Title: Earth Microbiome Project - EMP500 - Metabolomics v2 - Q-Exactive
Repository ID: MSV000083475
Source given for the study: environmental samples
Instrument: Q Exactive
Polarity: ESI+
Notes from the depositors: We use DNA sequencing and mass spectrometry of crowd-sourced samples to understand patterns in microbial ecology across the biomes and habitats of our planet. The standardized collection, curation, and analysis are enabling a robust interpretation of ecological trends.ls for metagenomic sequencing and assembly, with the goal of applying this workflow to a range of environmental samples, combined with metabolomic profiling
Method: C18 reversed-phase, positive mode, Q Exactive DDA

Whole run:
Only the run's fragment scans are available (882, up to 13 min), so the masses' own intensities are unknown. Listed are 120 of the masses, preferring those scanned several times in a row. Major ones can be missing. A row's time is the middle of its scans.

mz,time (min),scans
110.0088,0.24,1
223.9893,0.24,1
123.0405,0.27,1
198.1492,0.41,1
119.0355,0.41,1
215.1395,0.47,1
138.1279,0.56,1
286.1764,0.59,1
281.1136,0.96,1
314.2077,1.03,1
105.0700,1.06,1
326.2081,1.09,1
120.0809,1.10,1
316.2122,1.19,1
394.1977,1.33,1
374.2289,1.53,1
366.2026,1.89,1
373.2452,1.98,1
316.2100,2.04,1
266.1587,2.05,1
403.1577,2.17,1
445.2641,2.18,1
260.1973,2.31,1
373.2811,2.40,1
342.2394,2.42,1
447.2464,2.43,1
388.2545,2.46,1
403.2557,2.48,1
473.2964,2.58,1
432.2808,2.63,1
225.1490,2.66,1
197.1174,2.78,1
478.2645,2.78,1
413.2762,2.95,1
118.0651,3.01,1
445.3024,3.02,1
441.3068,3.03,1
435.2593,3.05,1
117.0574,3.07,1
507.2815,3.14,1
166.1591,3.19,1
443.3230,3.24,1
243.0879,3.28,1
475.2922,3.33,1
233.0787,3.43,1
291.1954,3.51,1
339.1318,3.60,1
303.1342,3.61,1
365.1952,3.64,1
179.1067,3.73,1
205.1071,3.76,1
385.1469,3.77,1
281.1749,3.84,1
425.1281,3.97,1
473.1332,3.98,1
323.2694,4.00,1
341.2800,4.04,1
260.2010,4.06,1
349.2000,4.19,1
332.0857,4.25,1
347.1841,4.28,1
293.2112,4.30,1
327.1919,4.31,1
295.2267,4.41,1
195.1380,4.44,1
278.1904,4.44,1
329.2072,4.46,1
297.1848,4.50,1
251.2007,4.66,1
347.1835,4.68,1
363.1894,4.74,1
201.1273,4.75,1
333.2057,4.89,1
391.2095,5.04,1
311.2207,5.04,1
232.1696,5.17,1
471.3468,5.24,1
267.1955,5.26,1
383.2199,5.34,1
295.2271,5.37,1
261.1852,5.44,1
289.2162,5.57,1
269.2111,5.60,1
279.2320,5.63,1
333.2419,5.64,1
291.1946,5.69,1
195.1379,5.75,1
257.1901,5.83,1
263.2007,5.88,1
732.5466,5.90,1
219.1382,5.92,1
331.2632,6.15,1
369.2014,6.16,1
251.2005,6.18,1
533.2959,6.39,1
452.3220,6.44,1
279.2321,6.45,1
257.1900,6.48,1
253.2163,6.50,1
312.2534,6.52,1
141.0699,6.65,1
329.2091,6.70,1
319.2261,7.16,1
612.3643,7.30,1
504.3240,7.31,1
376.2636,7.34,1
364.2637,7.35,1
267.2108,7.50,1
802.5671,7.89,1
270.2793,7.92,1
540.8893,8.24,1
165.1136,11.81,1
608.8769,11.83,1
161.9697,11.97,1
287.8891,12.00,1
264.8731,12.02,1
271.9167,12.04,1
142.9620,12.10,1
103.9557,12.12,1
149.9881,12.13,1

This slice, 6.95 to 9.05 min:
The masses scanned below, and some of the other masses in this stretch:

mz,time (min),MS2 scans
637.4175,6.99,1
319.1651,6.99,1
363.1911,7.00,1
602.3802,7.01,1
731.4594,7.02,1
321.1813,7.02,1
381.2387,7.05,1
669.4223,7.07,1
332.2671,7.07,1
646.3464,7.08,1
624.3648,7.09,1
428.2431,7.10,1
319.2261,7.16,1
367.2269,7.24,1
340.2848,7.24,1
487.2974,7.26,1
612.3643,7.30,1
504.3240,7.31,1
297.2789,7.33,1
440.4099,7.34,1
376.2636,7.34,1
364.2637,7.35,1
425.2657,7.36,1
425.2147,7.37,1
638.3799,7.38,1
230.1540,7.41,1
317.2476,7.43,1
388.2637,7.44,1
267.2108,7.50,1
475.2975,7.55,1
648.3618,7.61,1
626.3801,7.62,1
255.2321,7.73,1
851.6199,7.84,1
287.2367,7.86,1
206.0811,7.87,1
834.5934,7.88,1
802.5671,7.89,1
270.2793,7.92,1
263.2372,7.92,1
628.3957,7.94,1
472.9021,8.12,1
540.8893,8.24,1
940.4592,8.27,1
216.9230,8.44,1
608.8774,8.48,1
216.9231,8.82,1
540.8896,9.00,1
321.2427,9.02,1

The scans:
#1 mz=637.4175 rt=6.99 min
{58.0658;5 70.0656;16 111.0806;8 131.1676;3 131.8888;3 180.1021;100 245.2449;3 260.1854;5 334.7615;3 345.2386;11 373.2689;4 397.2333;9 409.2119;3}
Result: By mass alone: 111.0806 C7H11O+, 70.0656 C4H8N+. Possible markers: 70.0656 (proline immonium). Ranked ion formulas (unconfirmed): C33H57N4O8+, score 0.21.

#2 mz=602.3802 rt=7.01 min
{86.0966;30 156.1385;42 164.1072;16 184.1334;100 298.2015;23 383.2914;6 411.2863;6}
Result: Probably PC 21:0, C29H58NO8P, as [M+Na]+. This scan alone may not settle the call.
Annotated peaks: 86.0966 C5H12N+; 156.1385 C9H18NO+; 164.1072 C10H14NO+; 184.1334 C10H18NO2+; 298.2015 C16H28NO4+; 383.2914 C19H44O5P+; 411.2863 C20H44O6P+ (C9H14NNaO2 lost)

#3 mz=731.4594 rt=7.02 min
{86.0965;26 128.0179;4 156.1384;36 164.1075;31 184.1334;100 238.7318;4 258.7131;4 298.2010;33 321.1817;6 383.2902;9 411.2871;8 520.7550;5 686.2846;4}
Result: By mass alone: 164.1075 C10H14NO+, 156.1384 C9H18NO+, 86.0965 C5H12N+. Possible markers: 86.0965 (leucine or isoleucine immonium).

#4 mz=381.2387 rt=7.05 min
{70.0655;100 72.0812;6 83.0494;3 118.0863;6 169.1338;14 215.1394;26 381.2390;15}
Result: Level 4: C20H33N2O5+.
Annotated peaks: 70.0655 C4H8N+; 72.0812 C4H10N+; 118.0863 C5H12NO2+; 169.1338 C9H17N2O+; 215.1394 C10H19N2O3+ (C10H14O2 lost); 381.2390 precursor

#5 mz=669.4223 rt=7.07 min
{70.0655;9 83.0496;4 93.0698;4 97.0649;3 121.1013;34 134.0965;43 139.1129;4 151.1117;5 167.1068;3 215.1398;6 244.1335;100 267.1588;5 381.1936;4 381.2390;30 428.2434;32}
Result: Best ion formula, uncertain: C37H57N4O7+.
Annotated peaks: 70.0655 C4H8N+; 93.0698 C7H9+; 121.1013 C9H13+; 134.0965 C9H12N+; 151.1117 C10H15O+; 215.1398 C10H19N2O3+; 244.1335 C15H18NO2+; 267.1588 C15H23O4+; 381.2390 C20H33N2O5+; 428.2434 C25H34NO5+

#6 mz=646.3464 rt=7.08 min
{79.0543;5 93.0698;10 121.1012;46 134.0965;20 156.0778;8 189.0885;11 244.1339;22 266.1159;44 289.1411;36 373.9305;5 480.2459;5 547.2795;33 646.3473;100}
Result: Best ion formula, uncertain: C35H49N3NaO7+. Another ion of the same compound would help confirm this.
Annotated peaks: 79.0543 C6H7+; 93.0698 C7H9+; 121.1012 C9H13+; 134.0965 C9H12N+; 189.0885 C10H14NaO2+; 244.1339 C15H18NO2+; 266.1159 C15H17NNaO2+; 289.1411 C15H22NaO4+; 480.2459 C25H35N3NaO5+ (C10H14O2 lost); 646.3473 precursor

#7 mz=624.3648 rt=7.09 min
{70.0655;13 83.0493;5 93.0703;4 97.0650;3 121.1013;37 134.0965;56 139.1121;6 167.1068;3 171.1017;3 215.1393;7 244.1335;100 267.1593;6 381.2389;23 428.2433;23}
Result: Best ion formula, uncertain: C35H50N3O7+.
Annotated peaks: 70.0655 C4H8N+; 83.0493 C5H7O+; 121.1013 C9H13+; 134.0965 C9H12N+; 139.1121 C9H15O+; 215.1393 C10H19N2O3+; 244.1335 C15H18NO2+; 267.1593 C15H23O4+; 381.2389 C20H33N2O5+; 428.2433 C25H34NO5+ (C10H16N2O2 lost)

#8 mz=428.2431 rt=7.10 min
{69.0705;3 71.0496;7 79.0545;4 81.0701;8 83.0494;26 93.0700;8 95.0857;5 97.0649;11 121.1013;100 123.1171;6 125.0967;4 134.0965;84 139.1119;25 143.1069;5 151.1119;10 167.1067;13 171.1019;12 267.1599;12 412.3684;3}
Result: Best ion formula, uncertain: C25H34NO5+.
Annotated peaks: 71.0496 C4H7O+; 79.0545 C6H7+; 81.0701 C6H9+; 83.0494 C5H7O+; 93.0700 C7H9+; 95.0857 C7H11+; 97.0649 C6H9O+; 121.1013 C9H13+; 123.1171 C9H15+; 125.0967 C8H13O+; 134.0965 C9H12N+; 139.1119 C9H15O+; 143.1069 C8H15O2+; 151.1119 C10H15O+; 167.1067 C10H15O2+; 171.1019 C9H15O3+; 267.1599 C15H23O4+ (C10H11NO lost)

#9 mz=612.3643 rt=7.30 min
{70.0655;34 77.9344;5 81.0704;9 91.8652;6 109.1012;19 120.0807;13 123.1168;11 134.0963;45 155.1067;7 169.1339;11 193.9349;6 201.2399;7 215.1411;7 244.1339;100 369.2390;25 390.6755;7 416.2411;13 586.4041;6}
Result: By mass alone: 169.1339 C9H17N2O+, 155.1067 C9H15O2+, 134.0963 C9H12N+, 123.1168 C9H15+, 120.0807 C8H10N+, 109.1012 C8H13+, 81.0704 C6H9+, 70.0655 C4H8N+. Possible markers: 70.0655 (proline immonium). Ranked ion formulas (unconfirmed): C34H50N3O7+, score 0.30.

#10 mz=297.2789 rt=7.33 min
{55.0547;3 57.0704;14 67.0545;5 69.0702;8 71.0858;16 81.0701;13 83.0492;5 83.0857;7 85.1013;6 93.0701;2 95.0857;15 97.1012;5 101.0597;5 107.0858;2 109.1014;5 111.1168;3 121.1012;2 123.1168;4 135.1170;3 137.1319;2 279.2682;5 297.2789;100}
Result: The ion is C19H37O2+.
Annotated peaks: 55.0547 C4H7+; 57.0704 C4H9+; 67.0545 C5H7+; 69.0702 C5H9+; 71.0858 C5H11+; 81.0701 C6H9+; 83.0492 C5H7O+; 83.0857 C6H11+; 85.1013 C6H13+; 93.0701 C7H9+; 95.0857 C7H11+; 97.1012 C7H13+; 101.0597 C5H9O2+ (C14H28 lost); 107.0858 C8H11+; 109.1014 C8H13+ (C11H24O2 lost); 111.1168 C8H15+ (C11H22O2 lost); 121.1012 C9H13+; 123.1168 C9H15+ (C10H22O2 lost); 135.1170 C10H15+; 137.1319 C10H17+ (C9H20O2 lost); 279.2682 C19H35O+ (H2O lost); 297.2789 precursor

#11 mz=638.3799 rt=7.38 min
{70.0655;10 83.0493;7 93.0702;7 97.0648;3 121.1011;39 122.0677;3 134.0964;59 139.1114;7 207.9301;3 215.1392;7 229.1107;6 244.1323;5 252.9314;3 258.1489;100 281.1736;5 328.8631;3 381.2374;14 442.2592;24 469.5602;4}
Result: By mass alone: 139.1114 C9H15O+, 134.0964 C9H12N+, 121.1011 C9H13+, 93.0702 C7H9+, 83.0493 C5H7O+, 70.0655 C4H8N+. Ranked ion formulas (unconfirmed): C36H52N3O7+, score 0.27.

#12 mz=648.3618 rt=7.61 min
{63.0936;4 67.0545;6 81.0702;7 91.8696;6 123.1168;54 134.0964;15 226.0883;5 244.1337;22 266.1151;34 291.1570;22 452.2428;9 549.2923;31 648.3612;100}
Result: By mass alone: 134.0964 C9H12N+, 123.1168 C9H15+, 81.0702 C6H9+, 67.0545 C5H7+.

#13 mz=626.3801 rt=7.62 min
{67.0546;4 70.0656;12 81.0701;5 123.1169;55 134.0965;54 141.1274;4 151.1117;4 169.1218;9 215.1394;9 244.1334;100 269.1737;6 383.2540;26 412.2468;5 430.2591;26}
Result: Best ion formula, uncertain: C35H52N3O7+.
Annotated peaks: 70.0656 C4H8N+; 81.0701 C6H9+; 123.1169 C9H15+; 134.0965 C9H12N+; 169.1218 C10H17O2+; 215.1394 C10H19N2O3+; 244.1334 C15H18NO2+; 383.2540 C20H35N2O5+; 430.2591 C25H36NO5+ (C10H16N2O2 lost)

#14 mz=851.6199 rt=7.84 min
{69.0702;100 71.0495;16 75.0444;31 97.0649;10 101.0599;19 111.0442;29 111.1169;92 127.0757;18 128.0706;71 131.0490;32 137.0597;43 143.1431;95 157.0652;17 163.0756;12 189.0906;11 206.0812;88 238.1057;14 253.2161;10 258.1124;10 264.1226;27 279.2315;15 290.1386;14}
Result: By mass alone: 143.1431 C9H19O+, 128.0706 C6H10NO2+, 127.0757 C7H11O2+, 111.1169 C8H15+, 111.0442 C6H7O2+, 101.0599 C5H9O2+, 97.0649 C6H9O+, 75.0444 C3H7O2+, 71.0495 C4H7O+, 69.0702 C5H9+.

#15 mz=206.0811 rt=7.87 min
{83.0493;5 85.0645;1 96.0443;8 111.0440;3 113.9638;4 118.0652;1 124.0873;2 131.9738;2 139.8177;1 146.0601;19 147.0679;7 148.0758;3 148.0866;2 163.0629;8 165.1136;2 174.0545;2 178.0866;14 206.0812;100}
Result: The ion is C11H12NO3+.
Annotated peaks: 83.0493 C5H7O+ (C6H5NO2 lost); 85.0645 C5H9O+ (C6H3NO2 lost); 96.0443 C5H6NO+ (C6H6O2 lost); 111.0440 C6H7O2+ (C5H5NO lost); 118.0652 C8H8N+ (C3H4O3 lost); 146.0601 C9H8NO+ (C2H4O2 lost); 147.0679 C9H9NO+•; 148.0758 C9H10NO+ (C2H2O2 lost); 163.0629 C9H9NO2+•; 174.0545 C10H8NO2+ (CH4O lost); 178.0866 C10H12NO2+ (CO lost); 206.0812 precursor

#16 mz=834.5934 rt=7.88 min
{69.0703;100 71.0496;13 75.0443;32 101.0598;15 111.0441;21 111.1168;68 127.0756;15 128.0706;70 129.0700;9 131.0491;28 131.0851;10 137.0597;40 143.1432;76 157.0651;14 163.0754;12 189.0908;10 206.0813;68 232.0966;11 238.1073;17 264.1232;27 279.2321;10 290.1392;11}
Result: By mass alone: 143.1432 C9H19O+, 131.0851 C10H11+, 129.0700 C10H9+, 128.0706 C6H10NO2+, 127.0756 C7H11O2+, 111.1168 C8H15+, 111.0441 C6H7O2+, 101.0598 C5H9O2+, 75.0443 C3H7O2+, 71.0496 C4H7O+, 69.0703 C5H9+.

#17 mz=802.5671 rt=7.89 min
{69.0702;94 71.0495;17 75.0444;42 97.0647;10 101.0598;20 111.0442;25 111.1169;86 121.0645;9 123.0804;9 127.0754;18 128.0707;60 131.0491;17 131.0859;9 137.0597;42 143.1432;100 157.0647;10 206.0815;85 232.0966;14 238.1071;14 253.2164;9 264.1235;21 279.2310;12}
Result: By mass alone: 143.1432 C9H19O+, 131.0859 C10H11+, 128.0707 C6H10NO2+, 127.0754 C7H11O2+, 123.0804 C8H11O+, 121.0645 C8H9O+, 111.1169 C8H15+, 111.0442 C6H7O2+, 101.0598 C5H9O2+, 97.0647 C6H9O+, 75.0444 C3H7O2+, 71.0495 C4H7O+, 69.0702 C5H9+.

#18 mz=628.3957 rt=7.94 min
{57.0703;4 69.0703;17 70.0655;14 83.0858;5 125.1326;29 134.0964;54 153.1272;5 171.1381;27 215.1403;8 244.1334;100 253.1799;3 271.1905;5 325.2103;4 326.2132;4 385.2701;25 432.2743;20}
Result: By mass alone: 171.1381 C10H19O2+, 153.1272 C10H17O+, 134.0964 C9H12N+, 125.1326 C9H17+, 83.0858 C6H11+, 70.0655 C4H8N+, 69.0703 C5H9+. Ranked ion formulas (unconfirmed): C35H54N3O7+, score 0.48.

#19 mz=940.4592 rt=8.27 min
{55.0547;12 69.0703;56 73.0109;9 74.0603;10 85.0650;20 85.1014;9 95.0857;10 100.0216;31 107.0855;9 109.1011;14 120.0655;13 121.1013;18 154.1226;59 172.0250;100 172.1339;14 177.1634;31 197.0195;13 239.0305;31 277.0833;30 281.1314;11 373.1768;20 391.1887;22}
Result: Best ion formula, uncertain: C45H74N5O10S3+.
Candidates for C45H73N5O10S3 [M+H]+, with the chance of each: Hoiamide B, CCCC(C)C(O)C(C)C1OC(=O)C(C(C)O)NC(=O)C(C(C)CC)OC(=O)C(C)C(O)C(C(C)CC)NC(=O)C2(C)CSC(=N2)C2(C)CSC(=N2)c2csc(n2)CC(OC)C1C 0.23; CCCC(C)C(O)C(C)C1OC(=O)CC(C(C)O)NC(=O)C(C(C)C)OC(=O)C(C)C(O)C(C(C)CC)NC(=O)C2(C)CSC(=N2)C2(C)CSC(=N2)c2csc(n2)CC(OC)C1C 0.06; not listed 0.71
Annotated peaks: 55.0547 C4H7+; 69.0703 C5H9+; 73.0109 C3H5S+; 74.0603 C3H8NO+; 85.0650 C5H9O+; 85.1014 C6H13+; 95.0857 C7H11+; 100.0216 C4H6NS+; 107.0855 C8H11+; 109.1011 C8H13+; 120.0655 C4H10NO3+; 121.1013 C9H13+; 154.1226 C9H16NO+; 172.1339 C9H18NO2+; 177.1634 C13H21+; 277.0833 C14H17N2S2+; 281.1314 C14H21N2O2S+

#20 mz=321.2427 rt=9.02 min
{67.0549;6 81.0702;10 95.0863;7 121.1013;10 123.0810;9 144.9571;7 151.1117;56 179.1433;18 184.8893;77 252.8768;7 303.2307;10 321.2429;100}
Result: The ion is C20H33O3+.
Annotated peaks: 67.0549 C5H7+; 81.0702 C6H9+; 95.0863 C7H11+; 121.1013 C9H13+; 123.0810 C8H11O+ (C12H22O2 lost); 151.1117 C10H15O+ (C10H18O2 lost); 179.1433 C12H19O+ (C8H14O2 lost); 321.2429 precursor

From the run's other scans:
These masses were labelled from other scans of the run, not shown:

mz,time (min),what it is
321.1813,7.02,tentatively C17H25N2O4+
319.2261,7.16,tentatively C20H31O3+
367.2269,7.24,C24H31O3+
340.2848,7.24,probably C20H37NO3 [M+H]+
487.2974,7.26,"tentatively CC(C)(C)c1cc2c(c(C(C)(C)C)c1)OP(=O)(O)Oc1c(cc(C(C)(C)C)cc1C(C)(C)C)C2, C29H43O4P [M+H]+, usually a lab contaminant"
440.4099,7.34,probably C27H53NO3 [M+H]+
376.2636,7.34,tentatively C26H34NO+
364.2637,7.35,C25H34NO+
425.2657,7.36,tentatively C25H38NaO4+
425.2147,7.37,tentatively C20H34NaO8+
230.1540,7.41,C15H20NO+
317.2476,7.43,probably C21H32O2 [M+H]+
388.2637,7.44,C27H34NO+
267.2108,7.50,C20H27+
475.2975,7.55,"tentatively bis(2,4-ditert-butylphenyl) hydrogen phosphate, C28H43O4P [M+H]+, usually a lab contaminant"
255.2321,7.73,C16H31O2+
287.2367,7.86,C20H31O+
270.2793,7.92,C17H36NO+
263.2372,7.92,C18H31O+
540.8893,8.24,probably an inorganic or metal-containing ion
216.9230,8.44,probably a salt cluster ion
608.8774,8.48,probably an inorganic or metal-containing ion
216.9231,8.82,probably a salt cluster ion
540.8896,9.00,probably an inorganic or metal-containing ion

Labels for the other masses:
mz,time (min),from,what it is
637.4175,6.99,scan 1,unknown
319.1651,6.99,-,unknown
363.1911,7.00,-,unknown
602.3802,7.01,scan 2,"likely PC 21:0, C29H58NO8P [M+Na]+"
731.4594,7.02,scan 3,unknown
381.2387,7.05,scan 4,C20H33N2O5+
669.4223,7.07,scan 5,tentatively C37H57N4O7+
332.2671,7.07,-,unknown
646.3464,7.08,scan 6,tentatively C35H49N3NaO7+
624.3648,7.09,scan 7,tentatively C35H50N3O7+
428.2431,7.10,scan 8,tentatively C25H34NO5+
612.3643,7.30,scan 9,unknown
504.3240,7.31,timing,"probably [M+NH4]+ of the molecule that gives 487.2974 (C29H43O4P), usually a lab contaminant"
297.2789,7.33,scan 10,C19H37O2+
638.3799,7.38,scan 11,unknown
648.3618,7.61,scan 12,unknown
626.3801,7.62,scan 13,tentatively C35H52N3O7+
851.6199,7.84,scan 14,unknown
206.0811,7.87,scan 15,C11H12NO3+
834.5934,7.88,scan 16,unknown
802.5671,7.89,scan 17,unknown
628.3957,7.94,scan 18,unknown
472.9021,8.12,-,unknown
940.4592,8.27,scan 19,tentatively C45H74N5O10S3+
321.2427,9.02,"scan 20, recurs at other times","C20H33O3+ (perhaps background, or a peak's tail)"

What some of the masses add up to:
- At 7.26 min, 2 masses probably come from one molecule, tentatively CC(C)(C)c1cc2c(c(C(C)(C)C)c1)OP(=O)(O)Oc1c(cc(C(C)(C)C)cc1C(C)(C)C)C2 (C29H43O4P), usually a lab contaminant: 487.2974 [M+H]+ and 504.3240 [M+NH4]+.